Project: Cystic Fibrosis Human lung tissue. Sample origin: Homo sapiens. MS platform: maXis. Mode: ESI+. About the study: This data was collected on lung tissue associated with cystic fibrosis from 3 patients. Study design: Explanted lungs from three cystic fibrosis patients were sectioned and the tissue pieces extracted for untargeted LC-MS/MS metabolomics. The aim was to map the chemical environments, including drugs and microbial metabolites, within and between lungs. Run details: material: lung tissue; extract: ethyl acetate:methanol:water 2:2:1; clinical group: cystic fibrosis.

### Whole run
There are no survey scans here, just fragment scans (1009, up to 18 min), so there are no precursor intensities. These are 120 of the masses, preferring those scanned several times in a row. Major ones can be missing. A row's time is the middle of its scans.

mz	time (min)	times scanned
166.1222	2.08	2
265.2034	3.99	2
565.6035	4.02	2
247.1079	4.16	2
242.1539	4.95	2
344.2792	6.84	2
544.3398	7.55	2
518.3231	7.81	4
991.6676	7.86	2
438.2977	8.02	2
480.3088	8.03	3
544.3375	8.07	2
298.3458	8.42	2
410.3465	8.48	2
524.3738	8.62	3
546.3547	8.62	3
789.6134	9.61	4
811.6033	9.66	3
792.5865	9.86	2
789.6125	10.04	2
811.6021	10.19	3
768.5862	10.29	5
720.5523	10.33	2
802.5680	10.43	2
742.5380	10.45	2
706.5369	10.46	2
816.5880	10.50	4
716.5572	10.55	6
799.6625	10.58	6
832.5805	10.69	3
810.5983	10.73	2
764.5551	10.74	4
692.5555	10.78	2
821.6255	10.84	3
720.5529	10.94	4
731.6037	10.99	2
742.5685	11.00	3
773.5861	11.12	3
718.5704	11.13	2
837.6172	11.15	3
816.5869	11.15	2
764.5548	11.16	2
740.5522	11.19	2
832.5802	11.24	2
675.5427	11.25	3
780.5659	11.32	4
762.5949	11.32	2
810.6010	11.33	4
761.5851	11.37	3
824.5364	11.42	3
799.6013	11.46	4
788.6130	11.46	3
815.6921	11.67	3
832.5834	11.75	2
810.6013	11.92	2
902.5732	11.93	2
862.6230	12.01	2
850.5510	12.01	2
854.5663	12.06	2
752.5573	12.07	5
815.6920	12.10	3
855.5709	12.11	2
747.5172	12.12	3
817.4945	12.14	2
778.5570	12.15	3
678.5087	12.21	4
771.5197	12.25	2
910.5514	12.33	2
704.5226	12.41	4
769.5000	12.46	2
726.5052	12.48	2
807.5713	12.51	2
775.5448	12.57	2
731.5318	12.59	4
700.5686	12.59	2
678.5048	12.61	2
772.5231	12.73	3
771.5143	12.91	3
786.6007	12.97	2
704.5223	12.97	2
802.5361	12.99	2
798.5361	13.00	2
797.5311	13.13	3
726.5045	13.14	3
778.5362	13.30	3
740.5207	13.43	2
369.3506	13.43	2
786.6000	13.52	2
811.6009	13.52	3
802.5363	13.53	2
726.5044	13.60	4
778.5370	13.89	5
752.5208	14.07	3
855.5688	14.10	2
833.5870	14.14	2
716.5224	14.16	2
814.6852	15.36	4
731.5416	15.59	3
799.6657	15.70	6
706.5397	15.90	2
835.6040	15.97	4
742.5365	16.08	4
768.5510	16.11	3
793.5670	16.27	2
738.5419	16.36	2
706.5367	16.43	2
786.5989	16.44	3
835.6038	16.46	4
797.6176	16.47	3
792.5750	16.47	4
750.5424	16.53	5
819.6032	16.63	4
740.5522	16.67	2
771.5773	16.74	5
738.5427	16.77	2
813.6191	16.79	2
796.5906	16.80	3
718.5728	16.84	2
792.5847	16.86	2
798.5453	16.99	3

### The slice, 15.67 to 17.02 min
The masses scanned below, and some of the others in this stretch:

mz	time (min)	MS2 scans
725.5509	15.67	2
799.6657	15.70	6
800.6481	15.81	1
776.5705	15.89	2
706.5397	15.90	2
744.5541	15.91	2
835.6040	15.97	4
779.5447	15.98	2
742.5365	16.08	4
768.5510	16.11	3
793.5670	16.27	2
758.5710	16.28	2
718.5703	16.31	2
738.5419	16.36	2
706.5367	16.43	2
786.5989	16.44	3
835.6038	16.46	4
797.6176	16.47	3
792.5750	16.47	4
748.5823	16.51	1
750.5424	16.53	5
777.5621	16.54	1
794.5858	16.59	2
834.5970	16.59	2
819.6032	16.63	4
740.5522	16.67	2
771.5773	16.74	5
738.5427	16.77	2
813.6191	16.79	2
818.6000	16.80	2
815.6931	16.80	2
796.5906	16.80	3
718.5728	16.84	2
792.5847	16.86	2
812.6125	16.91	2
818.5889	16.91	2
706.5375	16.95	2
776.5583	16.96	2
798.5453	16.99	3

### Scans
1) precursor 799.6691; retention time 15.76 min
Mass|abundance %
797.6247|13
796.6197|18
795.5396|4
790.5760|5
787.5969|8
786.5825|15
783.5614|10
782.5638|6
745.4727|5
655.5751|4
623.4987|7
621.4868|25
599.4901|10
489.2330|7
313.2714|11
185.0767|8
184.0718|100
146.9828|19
Ion formula C46H92N2O6P+; adduct and structure open.

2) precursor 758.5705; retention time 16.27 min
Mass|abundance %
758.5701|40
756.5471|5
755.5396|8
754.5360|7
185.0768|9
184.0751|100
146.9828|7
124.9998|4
Best ion formula, uncertain: C42H81NO8P+. This spectrum alone may not be enough to confirm it.

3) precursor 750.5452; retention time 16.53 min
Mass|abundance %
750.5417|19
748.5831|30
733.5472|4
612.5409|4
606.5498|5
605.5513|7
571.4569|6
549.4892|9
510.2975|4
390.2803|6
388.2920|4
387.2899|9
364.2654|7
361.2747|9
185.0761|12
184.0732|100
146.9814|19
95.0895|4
Tentatively palmitoyl monothiophosphatidylcholine, CCCCCCCCCCCCCCCC(=O)OCC(COP(=O)([O-])OCC[N+](C)(C)C)SC(=O)CCCCCCCCCCCCCCC or a related isomer (C40H80NO7PS, [M+H]+). Class: Glycerophospholipids.
Ranked candidates for C40H80NO7PS [M+H]+: 0.11 palmitoyl monothiophosphatidylcholine, CCCCCCCCCCCCCCCC(=O)OCC(COP(=O)([O-])OCC[N+](C)(C)C)SC(=O)CCCCCCCCCCCCCCC | 0.89 none of these
Peak formulas, by exact mass: 510.2975: C24H49NO6PS+ | 549.4892: C35H65O4+ | 605.5513: C39H73O4+ | 750.5417: precursor

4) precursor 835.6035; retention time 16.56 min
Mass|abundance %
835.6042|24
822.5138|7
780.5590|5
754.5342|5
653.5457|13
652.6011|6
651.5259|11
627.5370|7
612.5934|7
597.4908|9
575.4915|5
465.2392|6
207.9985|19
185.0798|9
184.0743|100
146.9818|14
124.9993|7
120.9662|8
Likely the lipid PC 40:6 (C48H84NO8P, [M+H]+). What was isolated is the M+1 isotope of that ion.

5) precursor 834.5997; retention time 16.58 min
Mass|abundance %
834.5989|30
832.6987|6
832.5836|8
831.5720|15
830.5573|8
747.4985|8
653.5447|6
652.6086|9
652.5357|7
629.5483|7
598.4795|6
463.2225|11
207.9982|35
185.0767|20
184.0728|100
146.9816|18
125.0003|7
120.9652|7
Ion C48H85NO8P+, likely [M+H]+ of C48H84NO8P; structure open. Class: Glycerophospholipids.
Peak formulas, by exact mass: 463.2225: C25H36O6P+ | 629.5483: C41H73O4+ | 747.4985: C43H72O8P+ (C5H13N lost) | 834.5989: precursor

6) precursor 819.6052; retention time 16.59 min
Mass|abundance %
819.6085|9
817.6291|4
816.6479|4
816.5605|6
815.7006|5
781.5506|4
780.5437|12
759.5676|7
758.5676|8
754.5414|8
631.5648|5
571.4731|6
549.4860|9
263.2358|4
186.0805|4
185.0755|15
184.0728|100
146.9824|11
Likely the lipid PC O-40:7 (C48H84NO7P, [M+H]+). What was isolated is the M+1 isotope of that ion.

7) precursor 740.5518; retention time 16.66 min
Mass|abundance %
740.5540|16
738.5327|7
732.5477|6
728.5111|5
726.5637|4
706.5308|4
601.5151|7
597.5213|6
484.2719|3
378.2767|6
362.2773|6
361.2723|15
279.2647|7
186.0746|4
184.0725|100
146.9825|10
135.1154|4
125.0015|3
Ion C42H79NO7P+, likely [M+H]+ of C42H78NO7P; structure open. Class: Glycerophospholipids.
Peak formulas, by exact mass: 361.2723: C23H37O3+ | 597.5213: C40H69O3+ | 740.5540: precursor

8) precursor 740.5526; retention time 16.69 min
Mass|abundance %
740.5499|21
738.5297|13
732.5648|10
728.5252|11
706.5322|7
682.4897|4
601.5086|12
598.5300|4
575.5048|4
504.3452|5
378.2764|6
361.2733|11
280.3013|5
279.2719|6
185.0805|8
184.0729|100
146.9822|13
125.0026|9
Tentatively the lipid PC O-34:4 (C42H78NO7P, [M+H]+). A better scan would help confirm this.
Peak formulas, by exact mass: 280.3013: C19H38N+ | 361.2733: C23H37O3+ | 504.3452: C26H51NO6P+ | 575.5048: C37H67O4+ | 598.5300: C36H73NO3P+ | 740.5499: precursor

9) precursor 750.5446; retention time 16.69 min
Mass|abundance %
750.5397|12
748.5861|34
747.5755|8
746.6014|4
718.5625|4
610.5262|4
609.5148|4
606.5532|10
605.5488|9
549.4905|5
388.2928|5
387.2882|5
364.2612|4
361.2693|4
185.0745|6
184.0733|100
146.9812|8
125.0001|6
Tentatively palmitoyl monothiophosphatidylcholine, CCCCCCCCCCCCCCCC(=O)OCC(COP(=O)([O-])OCC[N+](C)(C)C)SC(=O)CCCCCCCCCCCCCCC or a related isomer (C40H80NO7PS, [M+H]+). Class: Glycerophospholipids.
Ranked candidates for C40H80NO7PS [M+H]+: 0.12 palmitoyl monothiophosphatidylcholine, CCCCCCCCCCCCCCCC(=O)OCC(COP(=O)([O-])OCC[N+](C)(C)C)SC(=O)CCCCCCCCCCCCCCC | 0.88 none of these
Peak formulas, by exact mass: 387.2882: C25H39O3+ | 750.5397: precursor

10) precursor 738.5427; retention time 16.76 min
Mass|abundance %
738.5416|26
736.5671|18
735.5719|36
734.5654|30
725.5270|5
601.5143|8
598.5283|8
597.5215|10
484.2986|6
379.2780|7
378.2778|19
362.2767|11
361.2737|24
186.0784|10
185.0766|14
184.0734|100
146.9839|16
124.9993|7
Best ion formula, uncertain: C42H77NO7P+. Class: Glycerophospholipids.
Peak formulas, by exact mass: 361.2737: C23H37O3+ | 597.5215: C40H69O3+ | 598.5283: C36H73NO3P+ | 738.5416: precursor

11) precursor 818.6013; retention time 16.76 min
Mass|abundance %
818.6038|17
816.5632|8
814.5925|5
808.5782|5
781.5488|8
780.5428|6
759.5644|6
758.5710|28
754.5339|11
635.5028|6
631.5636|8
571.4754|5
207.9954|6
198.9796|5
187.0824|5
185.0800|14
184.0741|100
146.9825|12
Tentatively the lipid PC O-40:7 (C48H84NO7P, [M+H]+). A better scan would help confirm this.
Peak formulas, by exact mass: 198.9796: C7H4O5P+ | 571.4754: C37H63O4+ | 631.5636: C41H75O4+ | 754.5339: C46H75O6P+• | 759.5644: C46H80O6P+ (C2H5NO lost) | 818.6038: precursor

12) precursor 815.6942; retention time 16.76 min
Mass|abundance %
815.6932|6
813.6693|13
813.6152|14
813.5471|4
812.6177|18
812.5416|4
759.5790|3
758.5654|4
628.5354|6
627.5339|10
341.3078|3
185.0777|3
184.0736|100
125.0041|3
Tentatively the lipid SM 42:1;O2 (C47H95N2O6P, [M+H]+).

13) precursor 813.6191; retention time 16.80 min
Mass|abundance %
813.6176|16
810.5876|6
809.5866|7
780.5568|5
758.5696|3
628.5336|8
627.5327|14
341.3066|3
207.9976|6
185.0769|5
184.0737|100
Likely the lipid PC 38:3 (C46H86NO8P, [M+H]+). What was isolated is the M+1 isotope of that ion.

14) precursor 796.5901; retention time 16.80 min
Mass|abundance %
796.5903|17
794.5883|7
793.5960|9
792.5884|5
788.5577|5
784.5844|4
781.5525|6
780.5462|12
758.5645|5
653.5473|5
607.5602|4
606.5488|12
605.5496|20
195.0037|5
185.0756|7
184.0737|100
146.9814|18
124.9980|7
Best ion formula, uncertain: C45H83NO8P+.
Peak formulas, by exact mass: 605.5496: C39H73O4+ | 606.5488: C38H72NO4+ | 758.5645: C42H81NO8P+ (C3H2 lost)

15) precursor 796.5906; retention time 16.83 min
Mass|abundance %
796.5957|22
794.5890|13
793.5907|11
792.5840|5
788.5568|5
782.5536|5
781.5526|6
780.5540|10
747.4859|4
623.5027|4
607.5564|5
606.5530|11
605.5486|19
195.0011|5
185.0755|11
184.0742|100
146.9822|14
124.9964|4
Best ion formula, uncertain: C45H83NO8P+.
Peak formulas, by exact mass: 605.5486: C39H73O4+ | 623.5027: C34H72O7P+ | 780.5540: C44H79NO8P+ (CH4 lost)

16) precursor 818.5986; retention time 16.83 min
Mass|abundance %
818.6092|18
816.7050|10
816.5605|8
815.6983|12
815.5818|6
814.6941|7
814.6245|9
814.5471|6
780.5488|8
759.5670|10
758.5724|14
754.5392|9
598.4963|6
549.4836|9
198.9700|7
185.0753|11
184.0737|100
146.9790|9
Tentatively the lipid PC O-40:7 (C48H84NO7P, [M+H]+). A better scan would help confirm this.
Peak formulas, by exact mass: 598.4963: C35H69NO4P+ | 759.5670: C46H80O6P+ (C2H5NO lost) | 818.6092: precursor

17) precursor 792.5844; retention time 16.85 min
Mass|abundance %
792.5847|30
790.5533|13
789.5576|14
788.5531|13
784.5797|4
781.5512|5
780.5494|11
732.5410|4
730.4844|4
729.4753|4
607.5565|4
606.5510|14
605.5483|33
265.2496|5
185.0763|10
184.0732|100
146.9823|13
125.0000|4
Tentatively the lipid PC O-38:6 (C46H82NO7P, [M+H]+). A better scan would help confirm this.
Peak formulas, by exact mass: 605.5483: C39H73O4+ | 792.5847: precursor

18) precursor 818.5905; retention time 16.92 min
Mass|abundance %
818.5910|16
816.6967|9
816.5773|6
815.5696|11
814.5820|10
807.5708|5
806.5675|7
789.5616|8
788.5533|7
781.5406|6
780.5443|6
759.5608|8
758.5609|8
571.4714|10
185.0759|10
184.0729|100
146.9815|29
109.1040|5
Likely the lipid PC 36:2;O2 (C44H84NO10P, [M+H]+). A better scan would help confirm this.
Peak formulas, by exact mass: 789.5616: C43H82O10P+ (CH3N lost) | 818.5910: precursor

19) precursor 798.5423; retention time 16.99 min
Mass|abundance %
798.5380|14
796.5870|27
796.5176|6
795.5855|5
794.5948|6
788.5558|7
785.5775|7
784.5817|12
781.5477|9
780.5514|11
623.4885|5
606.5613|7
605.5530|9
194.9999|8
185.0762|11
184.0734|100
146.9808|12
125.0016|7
Ion formula C45H78NNaO7P+; adduct and structure open. Class: Glycerophospholipids. Another ion of the same compound would help confirm this.

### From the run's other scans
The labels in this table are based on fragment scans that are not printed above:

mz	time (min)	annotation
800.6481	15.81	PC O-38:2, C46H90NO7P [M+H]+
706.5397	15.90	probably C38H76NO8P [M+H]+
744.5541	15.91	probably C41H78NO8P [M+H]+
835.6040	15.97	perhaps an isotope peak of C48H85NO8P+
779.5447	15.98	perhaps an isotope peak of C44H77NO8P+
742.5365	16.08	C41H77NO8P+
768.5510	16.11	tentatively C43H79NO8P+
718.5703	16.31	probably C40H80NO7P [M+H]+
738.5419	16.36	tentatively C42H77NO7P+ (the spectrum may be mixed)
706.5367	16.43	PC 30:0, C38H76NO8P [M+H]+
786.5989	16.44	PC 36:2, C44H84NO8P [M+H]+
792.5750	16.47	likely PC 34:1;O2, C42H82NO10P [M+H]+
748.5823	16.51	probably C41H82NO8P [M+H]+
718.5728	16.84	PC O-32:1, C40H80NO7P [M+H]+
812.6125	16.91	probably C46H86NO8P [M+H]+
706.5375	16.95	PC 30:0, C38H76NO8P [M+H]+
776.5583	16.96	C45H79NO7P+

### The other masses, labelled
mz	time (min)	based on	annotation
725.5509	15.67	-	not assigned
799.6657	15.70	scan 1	probably C46H92N2O6P+
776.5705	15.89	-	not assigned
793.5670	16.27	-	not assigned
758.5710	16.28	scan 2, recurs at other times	tentatively C42H81NO8P+ (perhaps background, or a peak's tail)
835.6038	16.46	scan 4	perhaps an isotope peak of C48H85NO8P+
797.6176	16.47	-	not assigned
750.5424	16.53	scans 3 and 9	tentatively palmitoyl monothiophosphatidylcholine or an isomer, C40H80NO7PS [M+H]+
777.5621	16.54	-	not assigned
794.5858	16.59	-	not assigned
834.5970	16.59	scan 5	probably C48H84NO8P [M+H]+
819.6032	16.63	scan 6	perhaps an isotope peak of C48H85NO7P+
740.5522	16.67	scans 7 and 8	tentatively PC O-34:4, C42H78NO7P [M+H]+
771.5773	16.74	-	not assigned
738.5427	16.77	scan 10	tentatively C42H77NO7P+
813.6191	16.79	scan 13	perhaps an isotope peak of C46H87NO8P+
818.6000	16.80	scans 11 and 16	tentatively PC O-40:7, C48H84NO7P [M+H]+
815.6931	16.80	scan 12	tentatively SM 42:1;O2, C47H95N2O6P [M+H]+
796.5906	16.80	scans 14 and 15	tentatively C45H83NO8P+
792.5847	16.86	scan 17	tentatively PC O-38:6, C46H82NO7P [M+H]+
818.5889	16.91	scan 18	likely PC 36:2;O2, C44H84NO10P [M+H]+
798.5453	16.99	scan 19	probably C45H78NNaO7P+